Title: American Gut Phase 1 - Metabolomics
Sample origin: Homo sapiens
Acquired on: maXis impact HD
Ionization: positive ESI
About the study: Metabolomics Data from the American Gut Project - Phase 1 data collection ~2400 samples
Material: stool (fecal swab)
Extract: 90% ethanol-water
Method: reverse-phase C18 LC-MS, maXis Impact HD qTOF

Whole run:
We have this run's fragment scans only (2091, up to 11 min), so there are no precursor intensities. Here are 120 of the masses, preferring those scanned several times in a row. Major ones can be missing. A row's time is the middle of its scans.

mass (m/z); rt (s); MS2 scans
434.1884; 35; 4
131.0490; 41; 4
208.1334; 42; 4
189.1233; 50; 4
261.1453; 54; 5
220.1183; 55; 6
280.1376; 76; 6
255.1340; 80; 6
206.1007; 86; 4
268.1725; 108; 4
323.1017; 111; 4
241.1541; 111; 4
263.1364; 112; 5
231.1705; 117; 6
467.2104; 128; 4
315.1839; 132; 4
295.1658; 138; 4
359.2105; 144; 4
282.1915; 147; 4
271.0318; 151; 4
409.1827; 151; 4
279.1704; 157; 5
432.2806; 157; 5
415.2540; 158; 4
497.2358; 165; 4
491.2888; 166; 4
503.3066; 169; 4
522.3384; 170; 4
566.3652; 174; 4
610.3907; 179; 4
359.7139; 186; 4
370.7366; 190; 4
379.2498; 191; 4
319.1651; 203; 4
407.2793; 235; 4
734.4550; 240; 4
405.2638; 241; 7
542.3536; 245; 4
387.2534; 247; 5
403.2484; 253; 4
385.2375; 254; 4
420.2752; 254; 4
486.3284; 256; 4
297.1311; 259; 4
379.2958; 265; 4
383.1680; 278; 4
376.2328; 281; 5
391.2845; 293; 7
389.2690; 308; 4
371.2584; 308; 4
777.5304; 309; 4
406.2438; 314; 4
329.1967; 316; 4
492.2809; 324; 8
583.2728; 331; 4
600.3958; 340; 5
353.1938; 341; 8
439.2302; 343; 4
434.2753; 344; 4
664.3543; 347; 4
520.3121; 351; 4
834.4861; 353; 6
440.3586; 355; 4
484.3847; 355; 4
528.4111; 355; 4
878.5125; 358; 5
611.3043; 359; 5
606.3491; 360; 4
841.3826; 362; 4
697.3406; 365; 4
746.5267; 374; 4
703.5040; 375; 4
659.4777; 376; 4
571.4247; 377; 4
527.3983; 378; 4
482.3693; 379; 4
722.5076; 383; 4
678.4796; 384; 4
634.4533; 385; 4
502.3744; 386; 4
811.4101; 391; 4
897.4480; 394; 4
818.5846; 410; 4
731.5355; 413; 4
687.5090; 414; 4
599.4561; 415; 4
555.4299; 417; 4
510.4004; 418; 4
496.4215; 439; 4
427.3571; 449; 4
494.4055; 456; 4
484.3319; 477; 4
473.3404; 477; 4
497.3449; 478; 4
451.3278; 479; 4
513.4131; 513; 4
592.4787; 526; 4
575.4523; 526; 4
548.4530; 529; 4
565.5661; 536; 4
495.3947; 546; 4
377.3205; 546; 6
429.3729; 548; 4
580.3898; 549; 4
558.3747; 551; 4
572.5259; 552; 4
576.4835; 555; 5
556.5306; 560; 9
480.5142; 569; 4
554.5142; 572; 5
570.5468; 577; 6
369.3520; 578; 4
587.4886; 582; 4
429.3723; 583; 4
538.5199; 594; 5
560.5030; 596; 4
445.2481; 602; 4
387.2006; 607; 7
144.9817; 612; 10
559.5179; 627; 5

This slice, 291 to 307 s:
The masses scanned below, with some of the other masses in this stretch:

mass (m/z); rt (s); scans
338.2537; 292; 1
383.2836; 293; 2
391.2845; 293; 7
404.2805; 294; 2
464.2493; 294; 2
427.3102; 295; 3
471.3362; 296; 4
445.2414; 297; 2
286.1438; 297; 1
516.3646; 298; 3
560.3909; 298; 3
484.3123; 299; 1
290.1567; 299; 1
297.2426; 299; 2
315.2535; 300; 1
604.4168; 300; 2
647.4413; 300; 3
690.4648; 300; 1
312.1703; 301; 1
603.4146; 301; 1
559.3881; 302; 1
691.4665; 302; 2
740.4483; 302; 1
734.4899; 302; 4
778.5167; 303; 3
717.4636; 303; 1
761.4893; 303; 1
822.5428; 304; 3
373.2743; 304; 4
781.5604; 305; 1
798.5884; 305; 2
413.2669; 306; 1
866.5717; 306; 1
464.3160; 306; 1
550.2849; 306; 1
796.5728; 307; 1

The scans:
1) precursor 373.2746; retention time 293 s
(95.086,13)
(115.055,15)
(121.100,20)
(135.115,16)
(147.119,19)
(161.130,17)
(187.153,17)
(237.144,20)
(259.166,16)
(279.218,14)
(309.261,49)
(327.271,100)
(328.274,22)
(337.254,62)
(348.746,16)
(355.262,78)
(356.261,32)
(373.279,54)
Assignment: Precursor loses H2O to 355.262, 2 H2O to 337.254. Small ions: 95.086 C7H11+.

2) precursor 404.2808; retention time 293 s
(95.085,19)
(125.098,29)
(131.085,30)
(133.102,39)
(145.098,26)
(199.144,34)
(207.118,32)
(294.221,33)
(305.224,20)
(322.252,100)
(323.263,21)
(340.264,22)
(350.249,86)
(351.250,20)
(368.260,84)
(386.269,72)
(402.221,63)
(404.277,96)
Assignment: Tentative composition C24H38NO4+. A better scan would help confirm this.
Fragment ions: 95.085 = C7H11+; 131.085 = C10H11+; 294.221 = C21H28N+; 305.224 = C23H29+; 322.252 = C23H32N+; 340.264 = C23H34NO+ (loss of CH2O2 + H2O); 350.249 = C24H32NO+ (loss of 3 H2O); 368.260 = C24H34NO2+ (loss of 2 H2O); 386.269 = C24H36NO3+ (loss of H2O); 404.277 = C24H38NO4+ precursor

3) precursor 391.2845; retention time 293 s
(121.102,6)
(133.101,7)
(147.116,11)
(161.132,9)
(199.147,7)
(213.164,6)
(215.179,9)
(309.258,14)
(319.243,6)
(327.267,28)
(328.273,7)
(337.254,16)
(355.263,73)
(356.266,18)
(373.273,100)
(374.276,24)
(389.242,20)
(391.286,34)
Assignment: [M+H]+ of C24H38O4; best candidate, uncertain: 12-Ketolithocholic acid, CC(CCC(=O)O)C1CCC2C3CCC4CC(O)CCC4(C)C3CC(=O)C12C.
Ranked candidates for C24H38O4 [M+H]+: 12-Ketolithocholic acid, CC(CCC(=O)O)C1CCC2C3CCC4CC(O)CCC4(C)C3CC(=O)C12C, p=0.59; CC(CCC(=O)O)C1CCC2C3CCC4CCCCC4(C)C3C(=O)C(O)C12C, p=0.07; 3beta-Hydroxy-11-oxo-5beta-cholan-24-oic Acid, CC(CCC(=O)O)C1CCC2C3CCC4CC(O)CCC4(C)C3C(=O)CC12C, p=0.04; 3a,7k-chenodeoxy-cholic-acid, CC(CCC(=O)O)C1CCC2C3C(=O)CC4CC(O)CCC4(C)C3CCC12C, p=0.04; 7beta-Hydroxy-12-oxo-5beta-cholan-24-oic Acid, CC(CCC(=O)O)C1CCC2C3C(O)CC4CCCCC4(C)C3CC(=O)C12C, p=0.04; none of these, p=0.22
Fragment ions: 121.102 = C9H13+; 147.116 = C11H15+; 161.132 = C12H17+; 199.147 = C15H19+ (loss of C9H20O4); 213.164 = C16H21+ (loss of C8H18O4); 215.179 = C16H23+ (loss of C8H16O4); 309.258 = C23H33+; 319.243 = C24H31+; 327.267 = C23H35O+ (loss of CH2O2 + H2O); 337.254 = C24H33O+ (loss of 3 H2O); 355.263 = C24H35O2+ (loss of 2 H2O); 373.273 = C24H37O3+ (loss of H2O); 391.286 = C24H39O4+ precursor

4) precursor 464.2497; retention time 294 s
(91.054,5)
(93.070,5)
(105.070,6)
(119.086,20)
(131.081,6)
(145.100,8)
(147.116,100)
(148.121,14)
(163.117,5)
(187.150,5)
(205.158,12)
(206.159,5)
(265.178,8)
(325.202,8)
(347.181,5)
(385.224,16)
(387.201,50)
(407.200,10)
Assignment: Tentative composition C21H38NO10+.
Fragment ions: 91.054 = C7H7+; 93.070 = C7H9+; 105.070 = C8H9+; 119.086 = C9H11+; 145.100 = C11H13+; 147.116 = C11H15+; 205.158 = C14H21O+; 265.178 = C16H25O3+ (loss of C5H13NO7); 387.201 = C19H31O8+ (loss of C2H7NO2)

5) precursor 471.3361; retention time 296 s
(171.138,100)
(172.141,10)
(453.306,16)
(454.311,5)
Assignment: Candidate ion formulas, none certain: C24H47N4O3S+ 0.31. Small ions: 171.138 C10H19O2+.

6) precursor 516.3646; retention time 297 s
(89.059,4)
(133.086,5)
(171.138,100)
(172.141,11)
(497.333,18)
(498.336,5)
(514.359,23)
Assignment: Candidate ion formulas, none certain: C26H50N3O7+ 0.16. Small ions: 171.138 C10H19O2+.

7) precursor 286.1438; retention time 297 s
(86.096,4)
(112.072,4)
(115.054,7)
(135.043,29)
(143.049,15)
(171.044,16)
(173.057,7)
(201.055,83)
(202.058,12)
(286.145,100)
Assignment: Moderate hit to Piperine, C1CCCN(C(=O)C=CC=Cc2ccc3c(c2)OCO3)C1; C17H19NO3 as [M+H]+. The formula is firmer than the structure. Belongs to Alkaloids and derivatives.
Fragment ions: 86.096 = C5H12N+; 115.054 = C9H7+ (loss of C8H13NO3); 135.043 = C8H7O2+ (loss of C9H13NO); 143.049 = C10H7O+ (loss of C7H13NO2); 171.044 = C11H7O2+ (loss of C6H13NO); 201.055 = C12H9O3+ (loss of C5H11N); 286.145 = C17H20NO3+ precursor

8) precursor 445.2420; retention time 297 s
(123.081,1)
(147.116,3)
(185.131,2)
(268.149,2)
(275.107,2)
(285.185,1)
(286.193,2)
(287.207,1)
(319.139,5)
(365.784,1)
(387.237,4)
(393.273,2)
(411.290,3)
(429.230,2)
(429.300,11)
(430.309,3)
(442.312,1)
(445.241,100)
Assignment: Tentative composition C20H38NaO9+. A better scan would help confirm this.

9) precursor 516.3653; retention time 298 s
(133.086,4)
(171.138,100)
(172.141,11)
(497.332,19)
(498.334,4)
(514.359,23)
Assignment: Candidate ion formulas, none certain: C31H50NO5+ 0.12; C26H50N3O7+ 0.10. Small ions: 171.138 C10H19O2+.

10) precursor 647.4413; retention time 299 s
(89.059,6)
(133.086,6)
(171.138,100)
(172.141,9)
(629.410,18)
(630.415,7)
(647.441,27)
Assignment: Candidate ion formulas, none certain: C40H59N2O5+ 0.25. Small ions: 171.138 C10H19O2+, 89.059 C4H9O2+.

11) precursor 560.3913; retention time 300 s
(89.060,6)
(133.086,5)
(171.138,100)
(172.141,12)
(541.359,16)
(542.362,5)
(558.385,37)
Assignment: Small ions: 171.138 C10H19O2+, 89.060 C4H9O2+.

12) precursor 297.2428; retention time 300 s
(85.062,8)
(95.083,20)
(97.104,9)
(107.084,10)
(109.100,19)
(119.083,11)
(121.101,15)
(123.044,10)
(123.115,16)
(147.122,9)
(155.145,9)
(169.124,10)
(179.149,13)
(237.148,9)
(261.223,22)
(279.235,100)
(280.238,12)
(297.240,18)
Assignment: The ion is C18H33O3+.

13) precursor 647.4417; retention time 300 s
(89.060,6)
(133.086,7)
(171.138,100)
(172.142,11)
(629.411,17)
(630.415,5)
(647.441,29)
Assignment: Small ions: 171.138 C10H19O2+, 89.060 C4H9O2+.

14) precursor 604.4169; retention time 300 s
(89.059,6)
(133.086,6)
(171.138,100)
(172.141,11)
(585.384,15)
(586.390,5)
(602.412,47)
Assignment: Small ions: 171.138 C10H19O2+, 89.059 C4H9O2+.

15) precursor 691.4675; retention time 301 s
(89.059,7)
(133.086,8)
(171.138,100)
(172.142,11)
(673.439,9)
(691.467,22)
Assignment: [M+NH4]+ of C32H64O14, probably CCCCCCCC(=O)OCCOCCOCCOCCOCCOCCOCCOCCOCCOCCOCCOCCO. Likely class: Fatty Acyls. What was isolated is the M+1 isotope of that ion.

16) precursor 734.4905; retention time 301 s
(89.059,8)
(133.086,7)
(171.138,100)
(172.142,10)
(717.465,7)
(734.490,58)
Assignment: [M+NH4]+ of C34H68O15, probably CCCCCCCC(=O)OCCOCCOCCOCCOCCOCCOCCOCCOCCOCCOCCOCCOCCO.
Ranked candidates for C34H68O15 [M+NH4]+: CCCCCCCC(=O)OCCOCCOCCOCCOCCOCCOCCOCCOCCOCCOCCOCCOCCO, p=0.74; CCCCC(CC)C(=O)OCCOCCOCCOCCOCCOCCOCCOCCOCCOCCOCCOCCOCCO, p=0.04; none of these, p=0.22
Fragment ions: 89.059 = C4H9O2+; 171.138 = C10H19O2+; 717.465 = C34H69O15+ (loss of NH3); 734.490 = C34H72NO15+ precursor

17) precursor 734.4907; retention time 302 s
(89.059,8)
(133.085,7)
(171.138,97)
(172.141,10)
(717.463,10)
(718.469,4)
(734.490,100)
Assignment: [M+NH4]+ of C34H68O15, probably CCCCCCCC(=O)OCCOCCOCCOCCOCCOCCOCCOCCOCCOCCOCCOCCOCCO.
Ranked candidates for C34H68O15 [M+NH4]+: CCCCCCCC(=O)OCCOCCOCCOCCOCCOCCOCCOCCOCCOCCOCCOCCOCCO, p=0.74; CCCCC(CC)C(=O)OCCOCCOCCOCCOCCOCCOCCOCCOCCOCCOCCOCCOCCO, p=0.04; none of these, p=0.22
Fragment ions: 89.059 = C4H9O2+; 171.138 = C10H19O2+; 717.463 = C34H69O15+ (loss of NH3); 734.490 = C34H72NO15+ precursor

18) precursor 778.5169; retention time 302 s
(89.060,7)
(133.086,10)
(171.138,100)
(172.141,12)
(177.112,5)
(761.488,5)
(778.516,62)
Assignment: [M+NH4]+ of C36H72O16, probably CCCCCCCC(=O)OCCOCCOCCOCCOCCOCCOCCOCCOCCOCCOCCOCCOCCOCCO.
Ranked candidates for C36H72O16 [M+NH4]+: CCCCCCCC(=O)OCCOCCOCCOCCOCCOCCOCCOCCOCCOCCOCCOCCOCCOCCO, p=0.72; CCCCC(CC)C(=O)OCCOCCOCCOCCOCCOCCOCCOCCOCCOCCOCCOCCOCCOCCO, p=0.04; none of these, p=0.24
Fragment ions: 89.060 = C4H9O2+; 171.138 = C10H19O2+; 761.488 = C36H73O16+ (loss of NH3); 778.516 = C36H76NO16+ precursor

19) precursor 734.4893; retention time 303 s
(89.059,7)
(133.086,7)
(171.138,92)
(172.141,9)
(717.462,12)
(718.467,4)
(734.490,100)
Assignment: [M+NH4]+ of C34H68O15, probably CCCCCCCC(=O)OCCOCCOCCOCCOCCOCCOCCOCCOCCOCCOCCOCCOCCO. Likely class: Fatty Acyls.
Ranked candidates for C34H68O15 [M+NH4]+: CCCCCCCC(=O)OCCOCCOCCOCCOCCOCCOCCOCCOCCOCCOCCOCCOCCO, p=0.74; CCCCC(CC)C(=O)OCCOCCOCCOCCOCCOCCOCCOCCOCCOCCOCCOCCOCCO, p=0.04; none of these, p=0.22
Fragment ions: 89.059 = C4H9O2+; 171.138 = C10H19O2+; 717.462 = C34H69O15+ (loss of NH3); 734.490 = C34H72NO15+ precursor

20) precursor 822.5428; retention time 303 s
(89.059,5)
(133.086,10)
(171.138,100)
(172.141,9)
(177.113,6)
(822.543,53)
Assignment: [M+NH4]+ of C38H76O17, probably CCCCCCCC(=O)OCCOCCOCCOCCOCCOCCOCCOCCOCCOCCOCCOCCOCCOCCOCCO. Likely class: Fatty Acyls.
Ranked candidates for C38H76O17 [M+NH4]+: CCCCCCCC(=O)OCCOCCOCCOCCOCCOCCOCCOCCOCCOCCOCCOCCOCCOCCOCCO, p=0.73; CCCCC(CC)C(=O)OCCOCCOCCOCCOCCOCCOCCOCCOCCOCCOCCOCCOCCOCCOCCO, p=0.04; none of these, p=0.23
Fragment ions: 89.059 = C4H9O2+; 171.138 = C10H19O2+; 822.543 = C38H80NO17+ precursor

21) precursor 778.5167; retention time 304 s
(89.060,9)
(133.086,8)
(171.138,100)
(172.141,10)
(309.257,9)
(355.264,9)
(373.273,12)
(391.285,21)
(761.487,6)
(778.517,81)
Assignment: [M+NH4]+ of C36H72O16; best candidate, uncertain: CCCCCCCC(=O)OCCOCCOCCOCCOCCOCCOCCOCCOCCOCCOCCOCCOCCOCCO. Likely class: Fatty Acyls.
Ranked candidates for C36H72O16 [M+NH4]+: CCCCCCCC(=O)OCCOCCOCCOCCOCCOCCOCCOCCOCCOCCOCCOCCOCCOCCO, p=0.69; CCCCC(CC)C(=O)OCCOCCOCCOCCOCCOCCOCCOCCOCCOCCOCCOCCOCCOCCO, p=0.04; none of these, p=0.27
Fragment ions: 89.060 = C4H9O2+; 171.138 = C10H19O2+; 309.257 = C23H33+; 355.264 = C24H35O2+; 373.273 = C24H37O3+; 391.285 = C24H39O4+; 761.487 = C36H73O16+ (loss of NH3); 778.517 = C36H76NO16+ precursor

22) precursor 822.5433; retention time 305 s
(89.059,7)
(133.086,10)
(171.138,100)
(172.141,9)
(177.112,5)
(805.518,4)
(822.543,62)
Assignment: [M+NH4]+ of C38H76O17, probably CCCCCCCC(=O)OCCOCCOCCOCCOCCOCCOCCOCCOCCOCCOCCOCCOCCOCCOCCO. Likely class: Fatty Acyls.
Ranked candidates for C38H76O17 [M+NH4]+: CCCCCCCC(=O)OCCOCCOCCOCCOCCOCCOCCOCCOCCOCCOCCOCCOCCOCCOCCO, p=0.73; CCCCC(CC)C(=O)OCCOCCOCCOCCOCCOCCOCCOCCOCCOCCOCCOCCOCCOCCOCCO, p=0.04; none of these, p=0.23
Fragment ions: 89.059 = C4H9O2+; 171.138 = C10H19O2+; 805.518 = C38H77O17+ (loss of NH3); 822.543 = C38H80NO17+ precursor

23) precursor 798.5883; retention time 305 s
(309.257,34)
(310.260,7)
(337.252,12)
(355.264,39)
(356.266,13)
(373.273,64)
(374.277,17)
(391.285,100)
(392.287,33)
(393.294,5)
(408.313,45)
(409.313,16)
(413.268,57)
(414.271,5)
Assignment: The ion is C48H80NO8+. This ion alone may not settle the call.
Fragment ions: 309.257 = C23H33+; 337.252 = C24H33O+; 355.264 = C24H35O2+; 373.273 = C24H37O3+; 391.285 = C24H39O4+; 413.268 = C26H37O4+

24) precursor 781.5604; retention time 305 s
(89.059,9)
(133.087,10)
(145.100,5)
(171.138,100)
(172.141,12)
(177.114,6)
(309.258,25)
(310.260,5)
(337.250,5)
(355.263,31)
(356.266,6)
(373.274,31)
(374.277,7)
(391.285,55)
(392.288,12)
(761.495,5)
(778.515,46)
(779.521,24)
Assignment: The ion is C48H77O8+.
Fragment ions: 145.100 = C11H13+; 171.138 = C10H19O2+; 309.258 = C23H33+; 337.250 = C24H33O+; 355.263 = C24H35O2+; 373.274 = C24H37O3+; 391.285 = C24H39O4+

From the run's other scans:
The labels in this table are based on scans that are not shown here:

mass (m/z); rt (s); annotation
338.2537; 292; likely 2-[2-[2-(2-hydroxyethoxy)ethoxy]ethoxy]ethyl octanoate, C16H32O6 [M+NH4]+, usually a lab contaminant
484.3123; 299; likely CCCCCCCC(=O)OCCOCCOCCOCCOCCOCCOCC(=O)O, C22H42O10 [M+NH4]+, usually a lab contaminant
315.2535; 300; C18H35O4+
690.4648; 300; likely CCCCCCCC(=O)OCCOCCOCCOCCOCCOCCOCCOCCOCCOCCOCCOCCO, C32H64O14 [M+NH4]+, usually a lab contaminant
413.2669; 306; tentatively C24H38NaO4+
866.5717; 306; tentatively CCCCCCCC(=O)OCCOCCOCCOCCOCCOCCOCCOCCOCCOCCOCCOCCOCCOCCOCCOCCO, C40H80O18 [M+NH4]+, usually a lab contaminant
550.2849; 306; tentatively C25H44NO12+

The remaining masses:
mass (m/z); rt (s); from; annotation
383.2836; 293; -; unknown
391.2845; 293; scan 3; tentatively 12-Ketolithocholic acid, C24H38O4 [M+H]+
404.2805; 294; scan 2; tentatively C24H38NO4+
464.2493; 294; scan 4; tentatively C21H38NO10+
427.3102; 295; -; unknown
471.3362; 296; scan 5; unknown
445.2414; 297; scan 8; tentatively C20H38NaO9+
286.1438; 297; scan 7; tentatively Piperine or an isomer, C17H19NO3 [M+H]+
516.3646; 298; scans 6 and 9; unknown
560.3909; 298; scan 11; unknown
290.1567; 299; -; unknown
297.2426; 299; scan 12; probably C18H33O3+
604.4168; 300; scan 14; unknown
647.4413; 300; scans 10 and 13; unknown
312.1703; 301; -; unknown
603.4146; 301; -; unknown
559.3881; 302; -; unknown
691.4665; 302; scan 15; perhaps an isotope peak of C32H68NO14+
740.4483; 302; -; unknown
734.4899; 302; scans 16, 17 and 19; likely CCCCCCCC(=O)OCCOCCOCCOCCOCCOCCOCCOCCOCCOCCOCCOCCOCCO, C34H68O15 [M+NH4]+, usually a lab contaminant
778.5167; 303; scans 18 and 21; likely CCCCCCCC(=O)OCCOCCOCCOCCOCCOCCOCCOCCOCCOCCOCCOCCOCCOCCO, C36H72O16 [M+NH4]+, usually a lab contaminant
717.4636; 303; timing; probably [M+H]+ of the molecule that gives 734.4899 (C34H68O15), usually a lab contaminant
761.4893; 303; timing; probably [M+H]+ of the molecule that gives 778.5167 (C36H72O16), usually a lab contaminant
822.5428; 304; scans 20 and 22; likely CCCCCCCC(=O)OCCOCCOCCOCCOCCOCCOCCOCCOCCOCCOCCOCCOCCOCCOCCO, C38H76O17 [M+NH4]+, usually a lab contaminant
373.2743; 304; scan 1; unknown
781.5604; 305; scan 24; C48H77O8+
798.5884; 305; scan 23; probably C48H80NO8+
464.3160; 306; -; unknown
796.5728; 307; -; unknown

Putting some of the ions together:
- At 302 s, 2 masses probably come from one molecule, likely CCCCCCCC(=O)OCCOCCOCCOCCOCCOCCOCCOCCOCCOCCOCCOCCOCCO (C34H68O15), usually a lab contaminant: 734.4899 [M+NH4]+ and 717.4636 [M+H]+.
- At 303 s, 2 masses probably come from one molecule, likely CCCCCCCC(=O)OCCOCCOCCOCCOCCOCCOCCOCCOCCOCCOCCOCCOCCOCCO (C36H72O16), usually a lab contaminant: 778.5167 [M+NH4]+ and 761.4893 [M+H]+.